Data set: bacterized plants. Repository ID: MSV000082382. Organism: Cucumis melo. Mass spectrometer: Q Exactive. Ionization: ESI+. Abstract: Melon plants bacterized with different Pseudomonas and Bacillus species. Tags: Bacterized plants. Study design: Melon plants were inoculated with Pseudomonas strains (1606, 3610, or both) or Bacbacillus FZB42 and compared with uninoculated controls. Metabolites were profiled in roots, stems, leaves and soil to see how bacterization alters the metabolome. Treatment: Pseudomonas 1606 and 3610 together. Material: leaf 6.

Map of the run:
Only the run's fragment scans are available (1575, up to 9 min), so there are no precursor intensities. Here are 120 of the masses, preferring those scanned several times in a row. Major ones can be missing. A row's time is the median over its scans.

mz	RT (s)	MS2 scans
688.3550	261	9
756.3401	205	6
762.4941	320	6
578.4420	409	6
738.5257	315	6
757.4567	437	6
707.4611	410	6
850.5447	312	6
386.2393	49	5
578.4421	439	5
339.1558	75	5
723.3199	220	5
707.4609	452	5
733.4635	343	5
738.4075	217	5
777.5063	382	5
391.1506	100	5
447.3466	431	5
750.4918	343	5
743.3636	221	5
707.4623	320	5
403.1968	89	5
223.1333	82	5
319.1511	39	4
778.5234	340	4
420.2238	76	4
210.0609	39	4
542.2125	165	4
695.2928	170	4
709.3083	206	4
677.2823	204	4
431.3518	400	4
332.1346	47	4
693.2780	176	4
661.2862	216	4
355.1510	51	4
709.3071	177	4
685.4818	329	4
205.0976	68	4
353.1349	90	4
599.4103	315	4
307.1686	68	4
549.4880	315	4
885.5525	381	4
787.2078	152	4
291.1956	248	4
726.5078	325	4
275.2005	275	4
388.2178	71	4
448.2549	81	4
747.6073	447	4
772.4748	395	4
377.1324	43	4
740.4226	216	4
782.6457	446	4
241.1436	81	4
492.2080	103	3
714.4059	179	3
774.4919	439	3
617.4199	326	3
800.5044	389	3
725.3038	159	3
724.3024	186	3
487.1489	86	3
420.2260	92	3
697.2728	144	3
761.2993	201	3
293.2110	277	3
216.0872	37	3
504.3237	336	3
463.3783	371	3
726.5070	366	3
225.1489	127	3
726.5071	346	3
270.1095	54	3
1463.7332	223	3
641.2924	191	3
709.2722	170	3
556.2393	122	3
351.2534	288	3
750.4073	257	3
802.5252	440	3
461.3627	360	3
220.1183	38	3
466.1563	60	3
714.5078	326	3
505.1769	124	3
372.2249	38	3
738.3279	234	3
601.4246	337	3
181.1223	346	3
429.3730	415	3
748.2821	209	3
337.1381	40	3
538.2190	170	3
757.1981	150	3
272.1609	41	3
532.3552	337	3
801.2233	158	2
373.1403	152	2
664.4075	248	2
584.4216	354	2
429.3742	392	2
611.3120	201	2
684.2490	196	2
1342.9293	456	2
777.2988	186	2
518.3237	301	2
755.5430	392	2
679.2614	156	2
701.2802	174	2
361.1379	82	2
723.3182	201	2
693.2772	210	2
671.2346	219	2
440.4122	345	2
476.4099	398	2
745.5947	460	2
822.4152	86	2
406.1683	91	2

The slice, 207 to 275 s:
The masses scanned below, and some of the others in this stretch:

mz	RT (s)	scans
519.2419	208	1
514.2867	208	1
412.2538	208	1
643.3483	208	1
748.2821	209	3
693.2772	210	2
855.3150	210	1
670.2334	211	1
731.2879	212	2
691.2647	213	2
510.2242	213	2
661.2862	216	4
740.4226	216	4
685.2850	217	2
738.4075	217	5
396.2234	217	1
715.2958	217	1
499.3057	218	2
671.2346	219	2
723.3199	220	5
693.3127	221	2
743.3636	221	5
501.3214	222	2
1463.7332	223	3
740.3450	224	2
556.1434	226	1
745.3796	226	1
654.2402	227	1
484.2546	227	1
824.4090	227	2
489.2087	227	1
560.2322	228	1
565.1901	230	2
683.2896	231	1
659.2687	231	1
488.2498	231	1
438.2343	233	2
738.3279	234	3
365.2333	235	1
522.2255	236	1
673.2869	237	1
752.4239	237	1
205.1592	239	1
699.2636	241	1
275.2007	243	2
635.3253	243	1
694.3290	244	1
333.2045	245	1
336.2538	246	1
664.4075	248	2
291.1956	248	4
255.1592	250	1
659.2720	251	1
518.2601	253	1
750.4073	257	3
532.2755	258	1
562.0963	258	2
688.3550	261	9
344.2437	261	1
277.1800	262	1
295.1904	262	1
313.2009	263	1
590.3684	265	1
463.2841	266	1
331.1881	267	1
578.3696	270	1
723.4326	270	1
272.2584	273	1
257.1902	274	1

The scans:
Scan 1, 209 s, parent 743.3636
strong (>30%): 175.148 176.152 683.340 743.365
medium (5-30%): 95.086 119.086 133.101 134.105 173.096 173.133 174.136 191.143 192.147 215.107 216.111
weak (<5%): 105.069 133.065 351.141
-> [M+Na]+ of C38H56O13; a weak lead is Cucurbitacin B 2-O-beta-D-glucoside, CC(=O)OC(C)(C)C=CC(=O)C(C)(O)C1C(O)CC2(C)C3CC=C4C(CC(OC5OC(CO)C(O)C(O)C5O)C(=O)C4(C)C)C3(C)C(=O)CC12C or something close to it. A better scan would help confirm this. (p = 0.67).
Structure candidates for C38H56O13 [M+Na]+, most likely first: Cucurbitacin B 2-O-beta-D-glucoside, CC(=O)OC(C)(C)C=CC(=O)C(C)(O)C1C(O)CC2(C)C3CC=C4C(CC(OC5OC(CO)C(O)C(O)C5O)C(=O)C4(C)C)C3(C)C(=O)CC12C: 0.22; CC(=O)OC(C)(C)C=CC(=O)C(C)(O)C1C(O)CC2(C)C3CC=C4C(CC5OC6OC(CO)C(O)C(O)C6OC5(O)C4(C)C)C3(C)C(=O)CC12C: 0.04; none of these: 0.74

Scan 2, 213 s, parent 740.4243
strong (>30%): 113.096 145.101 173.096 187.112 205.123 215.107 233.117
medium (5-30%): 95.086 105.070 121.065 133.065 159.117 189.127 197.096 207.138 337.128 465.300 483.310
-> [M+NH4]+ of C38H58O13; probably Arvenin II, CC(=O)OC(C)(C)CCC(=O)C(C)(O)C1C(O)CC2(C)C3CC=C4C(CC(OC5OC(CO)C(O)C(O)C5O)C(=O)C4(C)C)C3(C)C(=O)CC12C or a near isomer. (p = 0.86) Class: Steroids and steroid derivatives.

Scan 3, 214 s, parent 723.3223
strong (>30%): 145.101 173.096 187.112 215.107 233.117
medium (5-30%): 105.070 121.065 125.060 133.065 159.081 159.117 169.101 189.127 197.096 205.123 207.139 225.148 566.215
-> Low-mass fragments fit 159.117 C12H15+, 145.101 C11H13+, 125.060 C7H9O2+, 121.065 C8H9O+, 105.070 C8H9+. Formula: undetermined. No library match.

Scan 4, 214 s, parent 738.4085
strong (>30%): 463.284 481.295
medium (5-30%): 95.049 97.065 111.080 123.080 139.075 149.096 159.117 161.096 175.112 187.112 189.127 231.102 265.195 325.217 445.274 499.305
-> Comes out with scan 1, and together they fit one molecule, C38H56O13, as [M+Na]+ there and [M+NH4]+ here. Level 2: Cucurbitacin B 2-O-beta-D-glucoside | C38H56O13 | [M+NH4]+ | CC(=O)OC(C)(C)C=CC(=O)C(C)(O)C1C(O)CC2(C)C3CC=C4C(CC(OC5OC(CO)C(O)C(O)C5O)C(=O)C4(C)C)C3(C)C(=O)CC12C Stereochemistry is not determined.

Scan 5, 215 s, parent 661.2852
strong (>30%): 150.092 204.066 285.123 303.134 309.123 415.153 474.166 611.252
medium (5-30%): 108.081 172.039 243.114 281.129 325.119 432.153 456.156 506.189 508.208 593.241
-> Likely formula C35H40N4O9 ([M+H]+, ion C35H41N4O9+). (p = 0.99). Class: Tetrapyrroles and derivatives.
Structure candidates for C35H40N4O9 [M+H]+, most likely first: CCc1c(Cc2[nH]c3c(c2C)C(=O)C(C(=O)OC)C3c2[nH]c(C=C3NC(=O)C(C(O)CO)=C3C)c(C)c2CCC(=O)O)[nH]c(C=O)c1C (in silico): 0.20; none of these: 0.80

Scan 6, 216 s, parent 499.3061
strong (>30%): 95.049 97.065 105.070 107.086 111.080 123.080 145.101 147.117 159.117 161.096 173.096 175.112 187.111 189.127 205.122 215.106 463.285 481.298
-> Best ion formula, uncertain: C30H43O6+. Another ion of the same compound would help confirm this. (p = 0.88)

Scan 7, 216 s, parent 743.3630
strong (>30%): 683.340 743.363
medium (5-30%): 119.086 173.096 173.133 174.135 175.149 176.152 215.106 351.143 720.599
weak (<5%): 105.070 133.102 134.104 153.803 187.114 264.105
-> Comes out with scan 4, and the two masses fit one molecule, C38H56O13, as [M+NH4]+ there and [M+Na]+ here. Losses from the precursor: C2H4O2 to 683.340. [M+Na]+ of C38H56O13; a weak lead is Cucurbitacin B 2-O-beta-D-glucoside, CC(=O)OC(C)(C)C=CC(=O)C(C)(O)C1C(O)CC2(C)C3CC=C4C(CC(OC5OC(CO)C(O)C(O)C5O)C(=O)C4(C)C)C3(C)C(=O)CC12C or something close to it. A better scan would help confirm this. (p = 0.65).
Structure candidates for C38H56O13 [M+Na]+, most likely first: Cucurbitacin B 2-O-beta-D-glucoside, CC(=O)OC(C)(C)C=CC(=O)C(C)(O)C1C(O)CC2(C)C3CC=C4C(CC(OC5OC(CO)C(O)C(O)C5O)C(=O)C4(C)C)C3(C)C(=O)CC12C: 0.33; CC(=O)OC(C)(C)C=CC(=O)C(C)(O)C1C(O)CC2(C)C3CC=C4C(CC5OC6OC(CO)C(O)C(O)C6OC5(O)C4(C)C)C3(C)C(=O)CC12C: 0.06; 25-Acetylbryoamarid, CC(=O)OC(C)(C)CCC(=O)C(C)(O)C1C(O)CC2(C)C3CC=C4C(C=C(OC5OC(CO)C(O)C(O)C5O)C(=O)C4(C)C)C3(C)C(=O)CC12C: 0.05; none of these: 0.56

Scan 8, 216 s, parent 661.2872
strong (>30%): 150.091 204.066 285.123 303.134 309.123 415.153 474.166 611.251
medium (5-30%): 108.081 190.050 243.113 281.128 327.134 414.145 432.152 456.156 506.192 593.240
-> Fragments: 611.251 C34H35N4O7+, 474.166 C26H24N3O6+. Likely formula C35H40N4O9 ([M+H]+, ion C35H41N4O9+). (p = 0.99). Class: Tetrapyrroles and derivatives.
Structure candidates for C35H40N4O9 [M+H]+, most likely first: CCc1c(Cc2[nH]c3c(c2C)C(=O)C(C(=O)OC)C3c2[nH]c(C=C3NC(=O)C(C(O)CO)=C3C)c(C)c2CCC(=O)O)[nH]c(C=O)c1C (in silico): 0.20; none of these: 0.80

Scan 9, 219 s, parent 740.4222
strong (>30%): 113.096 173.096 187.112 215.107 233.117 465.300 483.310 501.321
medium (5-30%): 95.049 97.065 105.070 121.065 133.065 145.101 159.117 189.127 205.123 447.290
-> [M+NH4]+ of C38H58O13; probably Arvenin II, CC(=O)OC(C)(C)CCC(=O)C(C)(O)C1C(O)CC2(C)C3CC=C4C(CC(OC5OC(CO)C(O)C(O)C5O)C(=O)C4(C)C)C3(C)C(=O)CC12C or a near isomer. (p = 0.86) Class: Steroids and steroid derivatives.

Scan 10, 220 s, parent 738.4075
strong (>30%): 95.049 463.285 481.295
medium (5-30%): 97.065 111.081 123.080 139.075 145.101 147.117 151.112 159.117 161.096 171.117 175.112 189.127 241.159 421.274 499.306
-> Comes out with scan 1, and together they fit one molecule, C38H56O13, as [M+Na]+ there and [M+NH4]+ here. Assigned product ions: 481.295 C30H41O5+, 161.096 C11H13O+, 97.065 C6H9O+, 95.049 C6H7O+. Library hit: Cucurbitacin B 2-O-beta-D-glucoside; C38H56O13; [M+NH4]+; CC(=O)OC(C)(C)C=CC(=O)C(C)(O)C1C(O)CC2(C)C3CC=C4C(CC(OC5OC(CO)C(O)C(O)C5O)C(=O)C4(C)C)C3(C)C(=O)CC12C. Isomers are not excluded.

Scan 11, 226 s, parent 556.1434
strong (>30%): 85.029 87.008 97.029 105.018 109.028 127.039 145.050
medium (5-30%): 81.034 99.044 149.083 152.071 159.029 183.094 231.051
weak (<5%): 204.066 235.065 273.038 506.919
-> Low-mass fragments fit 145.050 C6H9O4+, 127.039 C6H7O3+, 109.028 C6H5O2+, 105.018 C3H5O4+, 85.029 C4H5O2+. Tentative formulas, best first: C31H26NO7S+ 0.15. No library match.

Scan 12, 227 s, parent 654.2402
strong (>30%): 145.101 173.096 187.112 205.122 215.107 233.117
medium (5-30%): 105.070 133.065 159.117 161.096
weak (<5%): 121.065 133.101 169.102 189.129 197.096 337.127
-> Low-mass fragments fit 159.117 C12H15+, 145.101 C11H13+, 105.070 C8H9+. Tentative formulas, best first: C30H40NO15+ 0.83. Top candidate: [M+NH4]+ of C30H36O15. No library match.

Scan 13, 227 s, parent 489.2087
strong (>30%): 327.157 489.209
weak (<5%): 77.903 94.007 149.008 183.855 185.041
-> Losses from the precursor: C6H10O5 to 327.157. Likely formula C24H34O9 ([M+Na]+, ion C24H34NaO9+). Another ion of the same compound would help confirm this. (p = 0.86)

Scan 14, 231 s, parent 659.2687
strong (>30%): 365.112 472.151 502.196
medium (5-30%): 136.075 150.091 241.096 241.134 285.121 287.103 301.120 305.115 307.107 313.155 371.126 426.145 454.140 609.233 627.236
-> Low-mass fragments fit 150.091 C9H12NO+, 136.075 C8H10NO+. Formula: undetermined. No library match.

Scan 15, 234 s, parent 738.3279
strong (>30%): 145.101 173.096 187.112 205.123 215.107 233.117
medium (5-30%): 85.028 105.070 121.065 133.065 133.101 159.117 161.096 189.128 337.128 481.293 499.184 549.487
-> Low-mass fragments fit 159.117 C12H15+, 145.101 C11H13+, 121.065 C8H9O+, 105.070 C8H9+, 85.028 C4H5O2+. Tentative formulas, best first: C43H48NO10+ 0.48. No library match.

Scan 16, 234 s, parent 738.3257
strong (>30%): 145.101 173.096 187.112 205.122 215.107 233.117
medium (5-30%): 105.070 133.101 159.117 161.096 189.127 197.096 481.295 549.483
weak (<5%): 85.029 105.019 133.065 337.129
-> Low-mass fragments fit 159.117 C12H15+, 145.101 C11H13+, 133.101 C10H13+, 105.070 C8H9+. Formula: undetermined. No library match.

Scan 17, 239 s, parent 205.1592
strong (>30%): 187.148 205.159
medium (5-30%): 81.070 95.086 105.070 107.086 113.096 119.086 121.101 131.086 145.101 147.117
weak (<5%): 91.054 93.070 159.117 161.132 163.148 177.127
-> Ion formula C14H21O+; adduct and structure open. (p = 1.00)

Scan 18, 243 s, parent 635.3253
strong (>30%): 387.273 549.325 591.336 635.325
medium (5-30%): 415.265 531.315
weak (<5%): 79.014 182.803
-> Losses from the precursor: CO2 to 591.336, C3H2O3 to 549.325. Formula: undetermined. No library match.

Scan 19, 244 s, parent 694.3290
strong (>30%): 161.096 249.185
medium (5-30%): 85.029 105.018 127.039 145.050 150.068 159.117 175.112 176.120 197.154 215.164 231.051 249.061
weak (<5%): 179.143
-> Fragment formulas: 249.185 C16H25O2+, 161.096 C11H13O+. Best formula C31H48O16 as [M+NH4]+; not identified further.

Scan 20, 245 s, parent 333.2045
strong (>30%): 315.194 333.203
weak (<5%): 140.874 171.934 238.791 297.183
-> Losses from the precursor: H2O to 315.194, 2 H2O to 297.183. Best ion formula, uncertain: C18H30NaO4+. (p = 0.78)

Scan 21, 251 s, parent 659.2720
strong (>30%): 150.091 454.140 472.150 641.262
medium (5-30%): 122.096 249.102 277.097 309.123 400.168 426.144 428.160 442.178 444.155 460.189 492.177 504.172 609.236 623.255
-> Peaks explained: 641.262 C35H37N4O8+, 472.150 C26H22N3O6+, 454.140 C26H20N3O5+. Likely formula C35H38N4O9 ([M+H]+, ion C35H39N4O9+). (p = 0.99) Class: Tetrapyrroles and derivatives.

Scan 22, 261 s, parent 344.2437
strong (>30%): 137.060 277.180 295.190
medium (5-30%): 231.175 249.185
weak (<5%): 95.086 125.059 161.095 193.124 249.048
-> Likely formula C18H30O5 ([M+NH4]+, ion C18H34NO5+). (p = 0.95).
Structure candidates for C18H30O5 [M+NH4]+, most likely first: 11-(2-methoxy-3,4-dimethyl-5-oxofuran-2-yl)undecanoic acid, COC1(CCCCCCCCCCC(=O)O)OC(=O)C(C)=C1C: 0.21; COC(=O)CCCCCCCCCCC1(O)OC(=O)C(C)=C1C: 0.05; methyl 13-oxo-13-(2-oxooxolan-3-yl)tridecanoate, COC(=O)CCCCCCCCCCCC(=O)C1CCOC1=O: 0.04; none of these: 0.70

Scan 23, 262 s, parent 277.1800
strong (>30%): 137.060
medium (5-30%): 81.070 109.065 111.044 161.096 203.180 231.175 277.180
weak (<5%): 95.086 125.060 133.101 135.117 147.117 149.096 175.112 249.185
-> Ion formula C17H25O3+; adduct and structure open. (p = 1.00)

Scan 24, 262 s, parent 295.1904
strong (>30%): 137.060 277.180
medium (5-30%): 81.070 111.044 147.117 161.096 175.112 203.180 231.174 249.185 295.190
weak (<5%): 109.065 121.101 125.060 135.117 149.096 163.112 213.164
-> Ion formula C17H27O4+; adduct and structure open. (p = 0.99)

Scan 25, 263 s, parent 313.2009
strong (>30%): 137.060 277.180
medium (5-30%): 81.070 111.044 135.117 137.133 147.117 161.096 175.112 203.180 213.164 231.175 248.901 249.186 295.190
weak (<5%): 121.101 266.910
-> Fragment formulas: 295.190 C17H27O4+, 277.180 C17H25O3+, 231.175 C16H23O+, 203.180 C15H23+, 137.060 C8H9O2+, 111.044 C6H7O2+. Ion formula C17H29O5+; adduct and structure open. (p = 0.99)

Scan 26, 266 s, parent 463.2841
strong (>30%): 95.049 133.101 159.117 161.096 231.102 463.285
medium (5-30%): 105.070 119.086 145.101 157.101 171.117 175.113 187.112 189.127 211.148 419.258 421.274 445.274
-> Peaks explained: 231.102 C14H15O3+, 161.096 C11H13O+, 159.117 C12H15+, 133.101 C10H13+, 105.070 C8H9+, 95.049 C6H7O+. Ion formula C30H39O4+; adduct and structure open. (p = 0.90)

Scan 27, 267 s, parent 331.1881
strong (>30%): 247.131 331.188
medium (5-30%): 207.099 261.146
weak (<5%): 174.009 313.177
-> Best ion formula, uncertain: C18H28NaO4+. (p = 0.82)

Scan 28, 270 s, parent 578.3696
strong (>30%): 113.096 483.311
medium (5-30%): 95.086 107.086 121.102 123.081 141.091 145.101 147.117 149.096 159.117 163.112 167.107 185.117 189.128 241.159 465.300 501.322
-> C32H48O8, [M+NH4]+: Dihydrocucurbitacin b or an isomer (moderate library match). CC(=O)OC(C)(C)CCC(=O)C(C)(O)C1C(O)CC2(C)C3CC=C4C(CC(O)C(=O)C4(C)C)C3(C)C(=O)CC12C. (Lipids and lipid-like molecules / Steroids and steroid derivatives)

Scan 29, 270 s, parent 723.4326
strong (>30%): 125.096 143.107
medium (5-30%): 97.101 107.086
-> Best ion formula, uncertain: C39H63O12+. (p = 0.86) Class: Steroids and steroid derivatives.

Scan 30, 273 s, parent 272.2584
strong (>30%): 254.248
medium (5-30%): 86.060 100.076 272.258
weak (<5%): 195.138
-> Likely formula C16H33NO2 ([M+H]+, ion C16H34NO2+). (p = 0.81).
Structure candidates for C16H33NO2 [M+H]+, most likely first: CCCCCCCCCCCCN1CCOC(O)C1 (in silico): 0.11; none of these: 0.89

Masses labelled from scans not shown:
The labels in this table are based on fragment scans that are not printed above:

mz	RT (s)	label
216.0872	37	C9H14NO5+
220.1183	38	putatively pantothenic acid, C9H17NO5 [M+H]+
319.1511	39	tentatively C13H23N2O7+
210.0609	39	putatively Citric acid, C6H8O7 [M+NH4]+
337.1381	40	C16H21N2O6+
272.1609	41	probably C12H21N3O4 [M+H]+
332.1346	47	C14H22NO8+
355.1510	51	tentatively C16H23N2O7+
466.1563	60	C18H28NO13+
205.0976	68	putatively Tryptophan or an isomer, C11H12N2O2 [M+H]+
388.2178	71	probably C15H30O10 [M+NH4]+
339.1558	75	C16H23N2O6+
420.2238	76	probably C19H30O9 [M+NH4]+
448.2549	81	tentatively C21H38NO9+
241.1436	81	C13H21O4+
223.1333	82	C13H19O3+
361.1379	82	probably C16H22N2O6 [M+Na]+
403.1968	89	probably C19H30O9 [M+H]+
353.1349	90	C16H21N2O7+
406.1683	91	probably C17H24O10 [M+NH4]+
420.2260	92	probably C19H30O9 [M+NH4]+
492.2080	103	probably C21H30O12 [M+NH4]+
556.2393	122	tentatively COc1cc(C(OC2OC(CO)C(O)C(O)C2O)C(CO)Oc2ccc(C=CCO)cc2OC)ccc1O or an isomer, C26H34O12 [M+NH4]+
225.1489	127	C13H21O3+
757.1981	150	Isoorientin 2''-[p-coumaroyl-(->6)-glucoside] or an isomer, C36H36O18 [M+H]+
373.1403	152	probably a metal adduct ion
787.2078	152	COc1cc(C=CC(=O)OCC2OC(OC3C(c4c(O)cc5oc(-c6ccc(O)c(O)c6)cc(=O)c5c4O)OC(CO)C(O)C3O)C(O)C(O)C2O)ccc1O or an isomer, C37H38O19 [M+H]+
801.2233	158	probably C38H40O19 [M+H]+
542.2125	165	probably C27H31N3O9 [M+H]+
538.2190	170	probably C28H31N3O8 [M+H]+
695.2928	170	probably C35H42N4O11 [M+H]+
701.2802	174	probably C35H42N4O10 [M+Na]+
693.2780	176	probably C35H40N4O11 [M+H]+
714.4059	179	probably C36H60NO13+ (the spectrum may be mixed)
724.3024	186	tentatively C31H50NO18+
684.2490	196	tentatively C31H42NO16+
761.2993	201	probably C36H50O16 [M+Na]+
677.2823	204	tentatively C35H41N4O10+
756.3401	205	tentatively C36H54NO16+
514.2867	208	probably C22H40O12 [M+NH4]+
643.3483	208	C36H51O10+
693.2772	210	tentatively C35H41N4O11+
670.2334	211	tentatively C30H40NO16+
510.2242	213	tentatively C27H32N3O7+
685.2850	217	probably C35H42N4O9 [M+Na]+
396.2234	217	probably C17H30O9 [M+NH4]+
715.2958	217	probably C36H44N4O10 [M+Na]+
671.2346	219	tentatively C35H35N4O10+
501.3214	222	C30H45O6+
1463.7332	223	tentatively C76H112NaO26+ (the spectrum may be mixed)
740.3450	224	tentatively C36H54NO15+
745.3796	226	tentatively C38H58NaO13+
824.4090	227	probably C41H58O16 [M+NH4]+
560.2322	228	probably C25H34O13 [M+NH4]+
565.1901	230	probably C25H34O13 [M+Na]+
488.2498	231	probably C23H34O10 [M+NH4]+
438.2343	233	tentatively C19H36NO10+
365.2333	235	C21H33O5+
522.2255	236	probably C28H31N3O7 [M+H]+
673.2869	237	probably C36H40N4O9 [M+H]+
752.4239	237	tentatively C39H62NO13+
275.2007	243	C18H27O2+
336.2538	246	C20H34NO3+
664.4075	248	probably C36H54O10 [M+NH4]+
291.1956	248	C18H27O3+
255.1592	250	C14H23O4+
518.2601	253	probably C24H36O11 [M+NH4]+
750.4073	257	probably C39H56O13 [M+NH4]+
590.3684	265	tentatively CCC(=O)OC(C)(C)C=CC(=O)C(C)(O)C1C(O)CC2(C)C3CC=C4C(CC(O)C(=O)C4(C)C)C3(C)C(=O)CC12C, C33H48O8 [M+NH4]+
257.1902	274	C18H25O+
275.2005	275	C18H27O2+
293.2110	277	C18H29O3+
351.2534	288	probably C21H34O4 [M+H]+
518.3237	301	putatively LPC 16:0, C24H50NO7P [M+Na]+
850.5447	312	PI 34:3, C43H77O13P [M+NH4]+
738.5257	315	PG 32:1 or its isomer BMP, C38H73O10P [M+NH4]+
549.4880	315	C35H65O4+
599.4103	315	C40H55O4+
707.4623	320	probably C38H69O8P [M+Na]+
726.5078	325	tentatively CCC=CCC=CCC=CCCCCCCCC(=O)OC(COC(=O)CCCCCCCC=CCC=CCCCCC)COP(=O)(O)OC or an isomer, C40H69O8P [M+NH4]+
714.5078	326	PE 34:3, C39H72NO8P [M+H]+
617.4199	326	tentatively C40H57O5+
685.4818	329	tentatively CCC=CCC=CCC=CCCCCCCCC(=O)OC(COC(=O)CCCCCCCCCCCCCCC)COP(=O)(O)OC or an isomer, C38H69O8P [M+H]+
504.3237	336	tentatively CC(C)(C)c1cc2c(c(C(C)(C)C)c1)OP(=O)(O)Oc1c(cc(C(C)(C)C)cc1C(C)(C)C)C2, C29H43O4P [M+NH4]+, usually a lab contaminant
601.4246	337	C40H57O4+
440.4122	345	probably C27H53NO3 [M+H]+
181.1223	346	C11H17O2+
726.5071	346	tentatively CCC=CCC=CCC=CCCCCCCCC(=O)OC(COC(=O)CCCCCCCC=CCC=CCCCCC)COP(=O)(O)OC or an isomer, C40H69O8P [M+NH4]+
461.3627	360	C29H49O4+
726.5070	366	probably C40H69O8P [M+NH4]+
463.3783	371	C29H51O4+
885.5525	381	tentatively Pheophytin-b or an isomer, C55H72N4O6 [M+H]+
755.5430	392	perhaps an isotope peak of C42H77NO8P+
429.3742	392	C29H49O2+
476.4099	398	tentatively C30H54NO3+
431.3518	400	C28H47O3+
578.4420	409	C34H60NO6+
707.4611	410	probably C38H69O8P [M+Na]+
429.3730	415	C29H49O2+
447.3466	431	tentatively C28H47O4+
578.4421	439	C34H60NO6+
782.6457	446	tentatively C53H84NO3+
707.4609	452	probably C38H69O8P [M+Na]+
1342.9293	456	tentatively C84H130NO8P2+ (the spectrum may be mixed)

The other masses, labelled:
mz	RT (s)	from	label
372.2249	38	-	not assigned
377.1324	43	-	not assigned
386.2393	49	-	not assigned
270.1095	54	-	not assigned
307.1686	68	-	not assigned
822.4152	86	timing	probably [2M+NH4]+ of the molecule that gives 403.1968 (C19H30O9)
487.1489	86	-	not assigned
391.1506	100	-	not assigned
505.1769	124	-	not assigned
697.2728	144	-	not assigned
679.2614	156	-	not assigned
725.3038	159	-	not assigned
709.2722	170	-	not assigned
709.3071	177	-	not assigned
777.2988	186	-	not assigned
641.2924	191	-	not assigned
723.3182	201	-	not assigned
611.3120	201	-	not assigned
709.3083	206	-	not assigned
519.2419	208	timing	probably [M+Na]+ of the molecule that gives 514.2867 (C22H40O12)
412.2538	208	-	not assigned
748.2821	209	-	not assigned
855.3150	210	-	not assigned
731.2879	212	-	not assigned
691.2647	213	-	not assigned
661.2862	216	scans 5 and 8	probably C35H40N4O9 [M+H]+
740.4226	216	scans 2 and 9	likely Arvenin II or an isomer, C38H58O13 [M+NH4]+
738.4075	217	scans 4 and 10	putatively Cucurbitacin B 2-O-beta-D-glucoside or an isomer, C38H56O13 [M+NH4]+
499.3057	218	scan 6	tentatively C30H43O6+
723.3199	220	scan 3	not assigned
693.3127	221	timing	probably [M+H]+ of the molecule that gives 715.2958 (C36H44N4O10)
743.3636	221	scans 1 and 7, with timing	probably [M+Na]+ of the molecule that gives 738.4075 (putatively Cucurbitacin B 2-O-beta-D-glucoside or an isomer)
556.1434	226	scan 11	not assigned
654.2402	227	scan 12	not assigned
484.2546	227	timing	probably [M+NH4]+ of the molecule that gives 489.2087 (C24H34O9)
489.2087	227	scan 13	probably C24H34O9 [M+Na]+
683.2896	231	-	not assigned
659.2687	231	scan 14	not assigned
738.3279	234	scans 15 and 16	not assigned
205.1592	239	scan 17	C14H21O+
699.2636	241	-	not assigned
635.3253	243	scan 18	not assigned
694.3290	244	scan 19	probably C31H48O16 [M+NH4]+
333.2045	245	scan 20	tentatively C18H30NaO4+
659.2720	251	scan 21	probably C35H38N4O9 [M+H]+
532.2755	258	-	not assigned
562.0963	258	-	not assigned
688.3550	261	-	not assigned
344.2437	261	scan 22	probably C18H30O5 [M+NH4]+
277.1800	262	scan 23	C17H25O3+
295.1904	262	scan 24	C17H27O4+
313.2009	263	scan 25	C17H29O5+
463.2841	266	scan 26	C30H39O4+
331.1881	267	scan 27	tentatively C18H28NaO4+
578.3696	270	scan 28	tentatively Dihydrocucurbitacin b or an isomer, C32H48O8 [M+NH4]+
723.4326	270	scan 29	tentatively C39H63O12+
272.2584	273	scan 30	probably C16H33NO2 [M+H]+
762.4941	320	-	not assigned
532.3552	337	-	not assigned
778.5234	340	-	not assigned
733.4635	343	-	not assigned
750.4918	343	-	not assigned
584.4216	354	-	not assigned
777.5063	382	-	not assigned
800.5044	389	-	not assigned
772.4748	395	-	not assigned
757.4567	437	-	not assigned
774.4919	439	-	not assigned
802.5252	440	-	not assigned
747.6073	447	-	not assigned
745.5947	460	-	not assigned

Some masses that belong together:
- At 89 s, 2 masses probably come from one molecule, C19H30O9: 403.1968 [M+H]+ and 822.4152 [2M+NH4]+.
- At 208 s, 2 masses probably come from one molecule, C22H40O12: 514.2867 [M+NH4]+ and 519.2419 [M+Na]+.
- At 217 s, 2 masses probably come from one molecule, putatively Cucurbitacin B 2-O-beta-D-glucoside or an isomer (C38H56O13): 738.4075 [M+NH4]+ and 743.3636 [M+Na]+.
- At 217 s, 2 masses probably come from one molecule, C36H44N4O10: 715.2958 [M+Na]+ and 693.3127 [M+H]+.
- At 227 s, 2 masses probably come from one molecule, C24H34O9: 489.2087 [M+Na]+ and 484.2546 [M+NH4]+.